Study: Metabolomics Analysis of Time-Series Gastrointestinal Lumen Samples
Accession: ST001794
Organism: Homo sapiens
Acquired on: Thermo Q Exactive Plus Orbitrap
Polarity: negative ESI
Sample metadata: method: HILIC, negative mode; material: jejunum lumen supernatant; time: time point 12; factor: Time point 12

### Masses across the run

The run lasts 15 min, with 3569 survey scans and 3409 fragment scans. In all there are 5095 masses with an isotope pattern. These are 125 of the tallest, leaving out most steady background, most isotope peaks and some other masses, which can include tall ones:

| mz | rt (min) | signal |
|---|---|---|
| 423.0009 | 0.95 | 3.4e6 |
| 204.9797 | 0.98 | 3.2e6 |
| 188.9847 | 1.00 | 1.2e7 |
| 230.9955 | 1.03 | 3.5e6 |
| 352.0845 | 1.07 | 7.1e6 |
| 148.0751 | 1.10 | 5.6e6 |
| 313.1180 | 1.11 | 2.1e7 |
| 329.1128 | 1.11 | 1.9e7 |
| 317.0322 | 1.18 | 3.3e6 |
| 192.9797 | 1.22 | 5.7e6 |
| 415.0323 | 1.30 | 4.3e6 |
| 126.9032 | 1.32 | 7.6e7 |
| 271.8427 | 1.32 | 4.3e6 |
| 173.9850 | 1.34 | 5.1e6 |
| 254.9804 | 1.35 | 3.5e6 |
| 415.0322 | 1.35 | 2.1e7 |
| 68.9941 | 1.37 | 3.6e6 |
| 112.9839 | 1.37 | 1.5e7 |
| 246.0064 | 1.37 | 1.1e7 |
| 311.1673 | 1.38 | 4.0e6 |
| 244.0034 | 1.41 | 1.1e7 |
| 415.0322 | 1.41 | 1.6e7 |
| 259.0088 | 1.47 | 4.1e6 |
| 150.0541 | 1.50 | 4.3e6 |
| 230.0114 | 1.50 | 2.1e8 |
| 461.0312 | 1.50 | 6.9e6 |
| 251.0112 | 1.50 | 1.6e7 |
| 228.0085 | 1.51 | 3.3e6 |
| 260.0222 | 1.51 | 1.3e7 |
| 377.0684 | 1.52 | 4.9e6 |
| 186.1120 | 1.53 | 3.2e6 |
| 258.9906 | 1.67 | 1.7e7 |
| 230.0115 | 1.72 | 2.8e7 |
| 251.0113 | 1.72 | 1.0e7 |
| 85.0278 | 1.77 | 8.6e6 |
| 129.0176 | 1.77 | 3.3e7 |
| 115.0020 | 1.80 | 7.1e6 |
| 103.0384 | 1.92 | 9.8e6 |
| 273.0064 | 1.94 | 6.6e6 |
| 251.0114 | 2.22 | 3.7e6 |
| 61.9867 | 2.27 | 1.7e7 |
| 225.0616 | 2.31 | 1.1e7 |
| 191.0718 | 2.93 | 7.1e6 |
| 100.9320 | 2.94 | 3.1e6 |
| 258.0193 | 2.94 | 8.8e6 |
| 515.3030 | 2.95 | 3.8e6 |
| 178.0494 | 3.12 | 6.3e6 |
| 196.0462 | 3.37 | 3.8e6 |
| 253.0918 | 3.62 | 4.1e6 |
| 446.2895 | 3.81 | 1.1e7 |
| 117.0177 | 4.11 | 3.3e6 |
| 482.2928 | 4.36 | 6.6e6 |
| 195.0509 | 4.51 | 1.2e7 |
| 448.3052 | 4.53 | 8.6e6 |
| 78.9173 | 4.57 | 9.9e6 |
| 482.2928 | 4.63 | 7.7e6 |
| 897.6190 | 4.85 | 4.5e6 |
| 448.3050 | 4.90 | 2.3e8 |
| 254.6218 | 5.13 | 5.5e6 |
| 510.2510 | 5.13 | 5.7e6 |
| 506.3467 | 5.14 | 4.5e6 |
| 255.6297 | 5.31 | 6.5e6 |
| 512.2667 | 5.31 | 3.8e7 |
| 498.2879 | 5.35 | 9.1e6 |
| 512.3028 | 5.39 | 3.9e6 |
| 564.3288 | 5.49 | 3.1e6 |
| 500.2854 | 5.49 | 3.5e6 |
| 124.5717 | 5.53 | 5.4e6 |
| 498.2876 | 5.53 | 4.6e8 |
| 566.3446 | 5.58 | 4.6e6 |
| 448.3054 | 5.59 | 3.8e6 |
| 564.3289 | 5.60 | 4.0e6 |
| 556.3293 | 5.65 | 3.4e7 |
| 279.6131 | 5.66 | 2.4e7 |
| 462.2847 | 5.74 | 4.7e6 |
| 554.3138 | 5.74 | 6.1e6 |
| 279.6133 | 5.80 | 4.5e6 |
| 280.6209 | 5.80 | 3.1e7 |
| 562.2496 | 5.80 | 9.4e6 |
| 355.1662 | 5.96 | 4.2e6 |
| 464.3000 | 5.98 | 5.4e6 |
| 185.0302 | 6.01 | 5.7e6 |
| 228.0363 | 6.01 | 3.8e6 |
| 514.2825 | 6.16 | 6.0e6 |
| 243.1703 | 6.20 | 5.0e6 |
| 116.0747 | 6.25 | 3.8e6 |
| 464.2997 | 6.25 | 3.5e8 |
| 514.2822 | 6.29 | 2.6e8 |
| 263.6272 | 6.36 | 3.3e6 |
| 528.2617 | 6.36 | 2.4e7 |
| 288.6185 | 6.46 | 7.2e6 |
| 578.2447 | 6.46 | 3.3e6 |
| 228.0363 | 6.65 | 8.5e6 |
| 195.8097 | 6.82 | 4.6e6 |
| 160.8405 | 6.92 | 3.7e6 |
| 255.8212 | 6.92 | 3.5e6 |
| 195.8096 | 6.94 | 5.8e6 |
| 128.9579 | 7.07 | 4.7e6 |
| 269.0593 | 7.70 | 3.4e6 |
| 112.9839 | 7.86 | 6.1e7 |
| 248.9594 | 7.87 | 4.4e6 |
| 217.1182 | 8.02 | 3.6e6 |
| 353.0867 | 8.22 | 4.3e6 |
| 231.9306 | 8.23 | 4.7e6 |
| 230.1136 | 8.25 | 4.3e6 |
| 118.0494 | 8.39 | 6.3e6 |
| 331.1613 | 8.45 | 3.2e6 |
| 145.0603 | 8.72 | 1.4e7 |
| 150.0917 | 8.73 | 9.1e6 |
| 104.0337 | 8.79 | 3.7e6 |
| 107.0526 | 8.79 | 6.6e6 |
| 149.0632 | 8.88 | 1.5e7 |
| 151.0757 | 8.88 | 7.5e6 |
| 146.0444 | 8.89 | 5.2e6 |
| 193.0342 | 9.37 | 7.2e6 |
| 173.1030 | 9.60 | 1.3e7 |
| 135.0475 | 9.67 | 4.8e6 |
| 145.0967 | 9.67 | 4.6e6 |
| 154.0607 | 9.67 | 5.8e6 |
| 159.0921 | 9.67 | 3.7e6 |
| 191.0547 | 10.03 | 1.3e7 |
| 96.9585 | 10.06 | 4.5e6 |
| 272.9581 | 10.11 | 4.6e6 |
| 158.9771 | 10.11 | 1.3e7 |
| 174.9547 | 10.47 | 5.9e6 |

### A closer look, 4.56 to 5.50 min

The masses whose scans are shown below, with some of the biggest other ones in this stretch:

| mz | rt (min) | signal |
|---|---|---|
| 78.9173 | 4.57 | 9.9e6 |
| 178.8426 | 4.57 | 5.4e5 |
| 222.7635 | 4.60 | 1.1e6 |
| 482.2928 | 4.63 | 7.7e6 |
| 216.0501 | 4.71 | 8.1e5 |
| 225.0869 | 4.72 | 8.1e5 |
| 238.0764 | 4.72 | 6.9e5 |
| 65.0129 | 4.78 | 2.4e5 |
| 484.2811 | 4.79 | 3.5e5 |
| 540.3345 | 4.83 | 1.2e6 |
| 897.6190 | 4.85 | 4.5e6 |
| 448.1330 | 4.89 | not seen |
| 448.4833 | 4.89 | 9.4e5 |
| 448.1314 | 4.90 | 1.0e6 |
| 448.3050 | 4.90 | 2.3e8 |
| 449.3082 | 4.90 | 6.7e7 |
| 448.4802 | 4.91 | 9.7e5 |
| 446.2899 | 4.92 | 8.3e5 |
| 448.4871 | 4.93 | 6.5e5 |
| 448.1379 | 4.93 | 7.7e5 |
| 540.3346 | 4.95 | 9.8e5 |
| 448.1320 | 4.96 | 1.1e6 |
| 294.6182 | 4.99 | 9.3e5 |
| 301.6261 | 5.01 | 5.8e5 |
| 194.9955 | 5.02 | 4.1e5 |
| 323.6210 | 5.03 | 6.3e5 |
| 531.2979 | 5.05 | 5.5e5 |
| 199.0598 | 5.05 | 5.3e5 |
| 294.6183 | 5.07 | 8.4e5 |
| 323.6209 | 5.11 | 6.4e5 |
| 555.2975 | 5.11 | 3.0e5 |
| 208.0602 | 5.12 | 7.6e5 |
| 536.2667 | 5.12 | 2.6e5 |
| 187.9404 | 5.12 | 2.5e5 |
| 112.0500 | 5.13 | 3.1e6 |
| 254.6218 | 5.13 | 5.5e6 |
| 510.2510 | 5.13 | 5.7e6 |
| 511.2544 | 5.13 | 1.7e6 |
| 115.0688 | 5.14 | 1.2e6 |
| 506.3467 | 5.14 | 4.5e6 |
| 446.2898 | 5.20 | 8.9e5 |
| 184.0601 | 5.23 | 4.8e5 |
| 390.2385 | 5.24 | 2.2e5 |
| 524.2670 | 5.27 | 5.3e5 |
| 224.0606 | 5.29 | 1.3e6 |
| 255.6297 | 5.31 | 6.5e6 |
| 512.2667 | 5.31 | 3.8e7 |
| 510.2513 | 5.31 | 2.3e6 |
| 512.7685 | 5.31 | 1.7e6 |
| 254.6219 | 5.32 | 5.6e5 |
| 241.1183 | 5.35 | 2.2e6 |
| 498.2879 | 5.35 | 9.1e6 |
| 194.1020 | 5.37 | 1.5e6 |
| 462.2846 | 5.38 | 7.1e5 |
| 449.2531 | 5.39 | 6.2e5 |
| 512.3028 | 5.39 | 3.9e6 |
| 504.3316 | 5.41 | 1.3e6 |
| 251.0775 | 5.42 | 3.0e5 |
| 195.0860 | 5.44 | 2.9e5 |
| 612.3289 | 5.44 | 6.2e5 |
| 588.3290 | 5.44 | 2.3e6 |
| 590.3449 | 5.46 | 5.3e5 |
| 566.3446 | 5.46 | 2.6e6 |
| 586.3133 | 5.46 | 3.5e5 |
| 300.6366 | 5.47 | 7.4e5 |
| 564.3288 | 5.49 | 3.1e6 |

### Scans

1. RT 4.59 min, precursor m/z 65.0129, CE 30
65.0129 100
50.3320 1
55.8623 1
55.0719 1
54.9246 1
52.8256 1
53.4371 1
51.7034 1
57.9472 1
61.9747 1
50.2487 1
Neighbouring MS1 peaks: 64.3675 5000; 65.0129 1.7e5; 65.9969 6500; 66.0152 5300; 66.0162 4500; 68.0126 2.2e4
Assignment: Reads as inorganic or metal-containing ion.

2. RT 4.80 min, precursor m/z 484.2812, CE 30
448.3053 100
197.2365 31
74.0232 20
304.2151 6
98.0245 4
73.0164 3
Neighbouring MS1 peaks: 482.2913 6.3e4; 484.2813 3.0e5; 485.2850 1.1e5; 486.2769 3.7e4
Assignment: Tentative composition C26H43ClNO5-. A better scan would help confirm this.

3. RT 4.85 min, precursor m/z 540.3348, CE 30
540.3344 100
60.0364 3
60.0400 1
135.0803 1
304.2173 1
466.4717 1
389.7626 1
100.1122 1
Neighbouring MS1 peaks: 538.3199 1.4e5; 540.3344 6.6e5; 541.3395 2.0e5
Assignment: Fragments with one fitting formula: 135.0803 C9H11O-, 100.1122 C6H14N-.

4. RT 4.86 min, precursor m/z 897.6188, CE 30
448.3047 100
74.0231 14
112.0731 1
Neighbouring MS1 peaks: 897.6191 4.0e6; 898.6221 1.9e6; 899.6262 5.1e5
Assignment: Tentative composition C52H85N2O10-.
Assigned peaks: 448.3047 C29H40N2O2-•; 74.0231 C2H4NO2-

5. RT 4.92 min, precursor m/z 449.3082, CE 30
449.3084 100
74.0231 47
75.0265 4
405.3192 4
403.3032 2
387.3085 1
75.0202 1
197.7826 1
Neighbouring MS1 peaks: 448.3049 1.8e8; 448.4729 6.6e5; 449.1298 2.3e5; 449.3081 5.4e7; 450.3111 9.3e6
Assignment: [M-H]- of C26H43NO5; probably Glycoursodeoxycholic acid, CC(CCC(=O)NCC(=O)O)C1CCC2C3C(O)CC4CC(O)CCC4(C)C3CCC12C or a near isomer. Class: Steroids and steroid derivatives. The selected precursor is its M+1 isotope peak.

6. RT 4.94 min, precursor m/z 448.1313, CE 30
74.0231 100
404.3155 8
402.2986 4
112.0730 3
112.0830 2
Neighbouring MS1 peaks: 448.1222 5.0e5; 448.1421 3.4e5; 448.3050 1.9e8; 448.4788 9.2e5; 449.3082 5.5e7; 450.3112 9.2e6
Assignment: Reads as multiply charged ion. This ion alone may not settle the call.

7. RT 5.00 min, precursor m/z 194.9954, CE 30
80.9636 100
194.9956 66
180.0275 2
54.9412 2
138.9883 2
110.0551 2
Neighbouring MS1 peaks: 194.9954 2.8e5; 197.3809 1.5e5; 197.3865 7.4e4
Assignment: Tentative composition C5H7O6S-. A better scan would help confirm this.
Assigned peaks: 194.9956 C5H7O6S- (precursor); 80.9636 HO3S-

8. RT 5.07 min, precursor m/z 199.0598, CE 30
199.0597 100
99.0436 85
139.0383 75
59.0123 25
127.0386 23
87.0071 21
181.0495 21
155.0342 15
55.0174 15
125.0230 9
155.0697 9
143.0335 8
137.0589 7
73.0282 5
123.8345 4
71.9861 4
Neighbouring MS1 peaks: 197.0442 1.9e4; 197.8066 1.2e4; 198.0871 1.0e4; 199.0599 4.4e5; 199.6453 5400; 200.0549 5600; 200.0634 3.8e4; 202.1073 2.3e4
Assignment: Level 4: C9H11O5-.
Assigned peaks: 199.0597 C9H11O5- (precursor); 181.0495 C9H9O4-; 155.0697 C8H11O3-; 155.0342 C7H7O4-; 143.0335 C6H7O4-; 139.0383 C7H7O3-; 137.0589 C8H9O2-; 127.0386 C6H7O3-; 125.0230 C6H5O3-; 99.0436 C5H7O2-; 87.0071 C3H3O3-; 73.0282 C3H5O2-; 59.0123 C2H3O2-; 55.0174 C3H3O-

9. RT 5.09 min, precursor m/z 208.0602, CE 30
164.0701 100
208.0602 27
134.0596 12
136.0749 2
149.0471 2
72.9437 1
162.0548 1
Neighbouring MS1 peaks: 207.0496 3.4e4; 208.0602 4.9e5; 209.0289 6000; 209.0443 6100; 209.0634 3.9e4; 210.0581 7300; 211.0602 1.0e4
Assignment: C10H10NO4-; most likely C10H11NO4 as [M-H]-. No structure assigned.
Assigned peaks: 208.0602 C10H10NO4- (precursor); 164.0701 C9H10NO2-; 134.0596 C8H8NO-

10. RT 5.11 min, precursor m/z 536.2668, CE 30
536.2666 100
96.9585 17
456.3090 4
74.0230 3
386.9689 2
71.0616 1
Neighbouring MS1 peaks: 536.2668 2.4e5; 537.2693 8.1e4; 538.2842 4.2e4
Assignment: Tentative composition C28H42NO7S-.
Assigned peaks: 536.2666 C28H42NO7S- (precursor); 456.3090 C28H42NO4-; 96.9585 HO4S-; 74.0230 C2H4NO2-
Candidates for C28H43NO7S [M-H]-, with the chance of each: CC(C(=O)O)N1CC=C(CCC2C(=COS(=O)(=O)O)CCC3C2(C)CCC2C(C)(C)CCCC23C)C1=O 0.12; none of these 0.88

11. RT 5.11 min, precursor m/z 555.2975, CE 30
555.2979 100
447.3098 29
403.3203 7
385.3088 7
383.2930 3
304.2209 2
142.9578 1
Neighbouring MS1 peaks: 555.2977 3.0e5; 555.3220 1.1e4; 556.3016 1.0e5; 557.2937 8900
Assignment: Tentative formulas, best first: C29H47O8S- 0.50. Top candidate: [M-H]- of C29H48O8S. Under C29H47O8S-: fragment formulas: 385.3088 C26H41O2-, 383.2930 C26H39O2-.

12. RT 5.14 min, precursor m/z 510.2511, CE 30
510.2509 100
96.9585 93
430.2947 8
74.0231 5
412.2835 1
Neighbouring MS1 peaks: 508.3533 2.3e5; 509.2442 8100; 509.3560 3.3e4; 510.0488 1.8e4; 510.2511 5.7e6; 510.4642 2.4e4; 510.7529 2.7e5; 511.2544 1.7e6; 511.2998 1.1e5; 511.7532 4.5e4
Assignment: C26H40NO7S-; most likely C26H41NO7S as [M-H]-. No structure assigned. Class: Steroids and steroid derivatives.
Assigned peaks: 510.2509 C26H40NO7S- (precursor); 96.9585 HO4S-; 74.0231 C2H4NO2-
Candidates for C26H41NO7S [M-H]-, with the chance of each: CC(CCC(=O)NCC(=O)O)C1CCC2C3CC=C4CC(OS(=O)(=O)O)CCC4(C)C3CCC12C 0.49; none of these 0.51

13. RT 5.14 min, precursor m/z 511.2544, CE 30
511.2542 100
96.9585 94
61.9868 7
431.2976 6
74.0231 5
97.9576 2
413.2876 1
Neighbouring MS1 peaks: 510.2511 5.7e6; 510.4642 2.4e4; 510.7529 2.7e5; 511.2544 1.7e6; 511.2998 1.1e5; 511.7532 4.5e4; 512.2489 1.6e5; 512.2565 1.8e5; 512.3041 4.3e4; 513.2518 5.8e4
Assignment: C26H40NO7S-; most likely C26H41NO7S as [M-H]-. No structure assigned. Class: Steroids and steroid derivatives. The selected precursor is its M+1 isotope peak.

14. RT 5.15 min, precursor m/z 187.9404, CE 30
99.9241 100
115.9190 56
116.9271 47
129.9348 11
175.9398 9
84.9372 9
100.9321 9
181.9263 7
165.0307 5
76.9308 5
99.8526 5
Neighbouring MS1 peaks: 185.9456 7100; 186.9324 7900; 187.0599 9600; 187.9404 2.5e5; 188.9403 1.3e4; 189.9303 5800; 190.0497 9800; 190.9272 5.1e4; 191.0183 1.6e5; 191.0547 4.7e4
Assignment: Reads as inorganic or metal-containing ion.

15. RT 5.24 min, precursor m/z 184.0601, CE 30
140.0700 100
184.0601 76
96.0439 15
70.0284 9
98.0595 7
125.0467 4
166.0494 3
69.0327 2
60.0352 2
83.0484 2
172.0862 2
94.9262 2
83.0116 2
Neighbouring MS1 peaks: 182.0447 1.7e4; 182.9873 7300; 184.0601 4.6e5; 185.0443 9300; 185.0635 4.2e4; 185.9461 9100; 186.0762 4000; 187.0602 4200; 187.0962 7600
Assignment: C8H10NO4-; most likely C8H11NO4 as [M-H]-. No structure assigned.
Assigned peaks: 184.0601 C8H10NO4- (precursor); 140.0700 C7H10NO2-; 98.0595 C5H8NO-; 96.0439 C5H6NO-; 70.0284 C3H4NO-

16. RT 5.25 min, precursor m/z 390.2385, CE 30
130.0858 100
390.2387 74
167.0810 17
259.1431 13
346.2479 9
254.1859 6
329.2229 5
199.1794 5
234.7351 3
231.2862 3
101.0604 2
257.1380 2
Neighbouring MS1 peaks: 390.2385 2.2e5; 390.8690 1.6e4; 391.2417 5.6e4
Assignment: Tentative formulas, best first: C21H32N3O4- 0.88; C19H37NO5P- 0.09. Top candidate: [M-H]- of C21H33N3O4. Under C21H32N3O4-: peaks explained: 346.2479 C20H32N3O2-, 259.1431 C15H19N2O2-, 199.1794 C11H23N2O-, 167.0810 C8H11N2O2-, 130.0858 C6H12NO2-.

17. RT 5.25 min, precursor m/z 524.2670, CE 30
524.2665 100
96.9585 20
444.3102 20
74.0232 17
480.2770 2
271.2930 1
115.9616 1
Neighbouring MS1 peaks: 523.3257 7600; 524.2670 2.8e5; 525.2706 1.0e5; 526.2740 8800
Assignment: Tentative composition C27H42NO7S-.
Assigned peaks: 524.2665 C27H42NO7S- (precursor); 96.9585 HO4S-; 74.0232 C2H4NO2-

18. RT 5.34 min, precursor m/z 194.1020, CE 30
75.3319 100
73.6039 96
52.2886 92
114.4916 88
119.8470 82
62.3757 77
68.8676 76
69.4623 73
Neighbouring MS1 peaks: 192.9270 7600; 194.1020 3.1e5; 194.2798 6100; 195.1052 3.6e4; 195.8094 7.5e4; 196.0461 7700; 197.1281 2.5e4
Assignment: Tentative composition C7H16NO5-. A better scan would help confirm this. Some main peaks are unassigned, so the spectrum may be mixed.

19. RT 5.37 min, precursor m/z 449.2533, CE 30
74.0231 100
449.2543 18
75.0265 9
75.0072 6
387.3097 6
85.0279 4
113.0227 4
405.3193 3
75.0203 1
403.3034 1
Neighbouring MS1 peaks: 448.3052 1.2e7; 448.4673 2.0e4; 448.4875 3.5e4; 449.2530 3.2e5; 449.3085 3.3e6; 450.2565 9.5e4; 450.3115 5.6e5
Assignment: No confident match or formula. The spectrum may be mixed.

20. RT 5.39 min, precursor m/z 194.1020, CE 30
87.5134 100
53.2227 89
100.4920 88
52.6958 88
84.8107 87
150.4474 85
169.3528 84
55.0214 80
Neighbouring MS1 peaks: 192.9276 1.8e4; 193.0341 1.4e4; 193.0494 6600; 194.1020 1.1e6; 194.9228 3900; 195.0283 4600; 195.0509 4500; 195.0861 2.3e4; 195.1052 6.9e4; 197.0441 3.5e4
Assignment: Tentative composition C7H16NO5-. A better scan would help confirm this. Some main peaks are unassigned, so the spectrum may be mixed.

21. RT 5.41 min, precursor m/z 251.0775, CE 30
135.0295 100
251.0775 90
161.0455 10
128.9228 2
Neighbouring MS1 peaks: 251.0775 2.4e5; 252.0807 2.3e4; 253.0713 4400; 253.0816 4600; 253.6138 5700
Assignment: [M-H]- of C10H12N4O4, probably Deoxyinosine, O=c1[nH]cnc2c1ncn2C1CC(O)C(CO)O1. Class: Purine nucleosides.
Assigned peaks: 251.0775 C10H11N4O4- (precursor); 161.0455 C7H5N4O-; 135.0295 C5H3N4O- (piece *n1cnc2c(=O)[nH]cnc21)
Candidates for C10H12N4O4 [M-H]-, with the chance of each: Deoxyinosine, O=c1[nH]cnc2c1ncn2C1CC(O)C(CO)O1 0.75; none of these 0.25

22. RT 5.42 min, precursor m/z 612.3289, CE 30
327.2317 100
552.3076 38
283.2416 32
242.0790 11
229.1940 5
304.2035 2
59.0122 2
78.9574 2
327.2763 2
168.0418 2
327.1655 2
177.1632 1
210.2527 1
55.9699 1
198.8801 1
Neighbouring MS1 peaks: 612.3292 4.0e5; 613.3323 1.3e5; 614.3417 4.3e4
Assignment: LPC 22:6, C30H50NO7P, [M+HCOO]-; lysophosphatidylcholine by its class-specific fragments.
Assigned peaks: 283.2416 C21H31-; 242.0790 C14H12NO3-; 229.1940 C17H25-

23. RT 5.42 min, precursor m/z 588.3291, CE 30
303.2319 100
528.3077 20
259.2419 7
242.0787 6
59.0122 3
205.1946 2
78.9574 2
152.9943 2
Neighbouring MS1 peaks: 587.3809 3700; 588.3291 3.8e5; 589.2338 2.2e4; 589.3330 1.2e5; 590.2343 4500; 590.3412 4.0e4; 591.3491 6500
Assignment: Lipid: LPC 20:4 (C28H50NO7P, [M+HCOO]-).
Assigned peaks: 242.0787 C7H17NO6P-

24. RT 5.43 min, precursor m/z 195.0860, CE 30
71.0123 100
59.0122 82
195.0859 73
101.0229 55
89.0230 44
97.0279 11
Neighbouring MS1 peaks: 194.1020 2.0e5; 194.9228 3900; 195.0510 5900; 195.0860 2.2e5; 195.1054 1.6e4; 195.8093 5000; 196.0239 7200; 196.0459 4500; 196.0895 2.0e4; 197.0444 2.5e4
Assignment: C7H15O6-; most likely C7H16O6 as [M-H]-. No structure assigned. This ion alone may not settle the call.
Assigned peaks: 195.0859 C7H15O6- (precursor); 101.0229 C4H5O3-; 97.0279 C5H5O2-; 89.0230 C3H5O3-; 71.0123 C3H3O2-

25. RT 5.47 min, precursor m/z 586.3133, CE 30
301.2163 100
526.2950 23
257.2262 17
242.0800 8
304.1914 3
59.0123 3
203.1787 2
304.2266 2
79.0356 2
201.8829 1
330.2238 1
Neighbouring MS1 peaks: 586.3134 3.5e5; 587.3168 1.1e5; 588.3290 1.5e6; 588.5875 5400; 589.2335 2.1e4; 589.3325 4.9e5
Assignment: Tentative composition C27H50NNaO9P-. This ion alone may not settle the call.

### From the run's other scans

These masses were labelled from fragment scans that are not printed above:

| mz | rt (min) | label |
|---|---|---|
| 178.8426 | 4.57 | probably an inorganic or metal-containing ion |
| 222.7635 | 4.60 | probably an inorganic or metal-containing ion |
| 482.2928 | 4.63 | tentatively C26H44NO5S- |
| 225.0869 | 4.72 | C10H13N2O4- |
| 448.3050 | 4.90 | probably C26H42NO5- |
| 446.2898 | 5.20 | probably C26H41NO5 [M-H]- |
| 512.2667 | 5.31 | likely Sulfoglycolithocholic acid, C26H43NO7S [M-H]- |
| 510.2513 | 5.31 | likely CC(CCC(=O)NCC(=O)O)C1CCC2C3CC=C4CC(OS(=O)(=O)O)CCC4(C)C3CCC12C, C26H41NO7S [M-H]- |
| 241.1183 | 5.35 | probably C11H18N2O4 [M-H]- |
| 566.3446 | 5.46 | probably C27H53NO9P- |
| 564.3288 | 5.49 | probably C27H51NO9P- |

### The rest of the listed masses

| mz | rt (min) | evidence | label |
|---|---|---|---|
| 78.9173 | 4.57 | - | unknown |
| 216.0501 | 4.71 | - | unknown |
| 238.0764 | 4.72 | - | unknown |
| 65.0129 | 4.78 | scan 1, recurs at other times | probably an inorganic or metal-containing ion (perhaps background, or a peak's tail) |
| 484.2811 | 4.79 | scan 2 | tentatively C26H43ClNO5- |
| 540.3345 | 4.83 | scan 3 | unknown |
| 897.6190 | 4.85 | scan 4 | tentatively C52H85N2O10- |
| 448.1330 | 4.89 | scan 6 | probably a multiply charged ion (not in the survey scan, so doubtful) |
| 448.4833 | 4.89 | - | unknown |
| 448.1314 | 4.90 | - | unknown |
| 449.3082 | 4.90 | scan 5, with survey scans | probably an isotope peak of 448.3050 |
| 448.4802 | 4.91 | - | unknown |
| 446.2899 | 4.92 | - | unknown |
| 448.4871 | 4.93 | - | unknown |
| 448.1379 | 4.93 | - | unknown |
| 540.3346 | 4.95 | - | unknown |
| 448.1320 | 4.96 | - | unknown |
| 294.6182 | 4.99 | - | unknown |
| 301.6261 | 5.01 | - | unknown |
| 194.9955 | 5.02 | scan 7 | tentatively C5H7O6S- |
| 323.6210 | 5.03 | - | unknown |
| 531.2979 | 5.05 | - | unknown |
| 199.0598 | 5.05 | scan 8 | C9H11O5- |
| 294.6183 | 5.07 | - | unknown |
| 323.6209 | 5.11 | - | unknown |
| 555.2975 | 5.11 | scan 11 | unknown |
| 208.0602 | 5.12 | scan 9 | probably C10H11NO4 [M-H]- |
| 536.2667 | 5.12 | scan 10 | tentatively C28H42NO7S- |
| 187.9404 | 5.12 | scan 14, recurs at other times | probably an inorganic or metal-containing ion (perhaps background, or a peak's tail) |
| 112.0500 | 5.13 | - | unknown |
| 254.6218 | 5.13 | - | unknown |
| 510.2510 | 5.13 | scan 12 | probably C26H41NO7S [M-H]- |
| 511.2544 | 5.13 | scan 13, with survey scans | probably an isotope peak of 510.2510 |
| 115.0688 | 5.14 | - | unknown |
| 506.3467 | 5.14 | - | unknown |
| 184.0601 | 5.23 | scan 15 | probably C8H11NO4 [M-H]- |
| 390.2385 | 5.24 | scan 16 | unknown |
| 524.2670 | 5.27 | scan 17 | tentatively C27H42NO7S- |
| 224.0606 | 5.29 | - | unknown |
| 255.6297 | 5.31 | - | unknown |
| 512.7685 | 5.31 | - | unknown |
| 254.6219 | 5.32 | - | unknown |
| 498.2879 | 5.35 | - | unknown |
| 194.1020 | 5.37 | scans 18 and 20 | tentatively C7H16NO5- (the spectrum may be mixed) |
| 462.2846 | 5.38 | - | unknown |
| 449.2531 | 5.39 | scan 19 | unknown |
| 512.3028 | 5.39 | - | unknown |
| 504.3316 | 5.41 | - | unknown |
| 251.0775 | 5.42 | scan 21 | likely Deoxyinosine, C10H12N4O4 [M-H]- |
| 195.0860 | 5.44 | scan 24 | probably C7H16O6 [M-H]- |
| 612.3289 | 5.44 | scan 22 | LPC 22:6, C30H50NO7P [M+HCOO]- |
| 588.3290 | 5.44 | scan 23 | LPC 20:4, C28H50NO7P [M+HCOO]- |
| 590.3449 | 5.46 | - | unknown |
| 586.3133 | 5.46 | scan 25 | tentatively C27H50NNaO9P- |
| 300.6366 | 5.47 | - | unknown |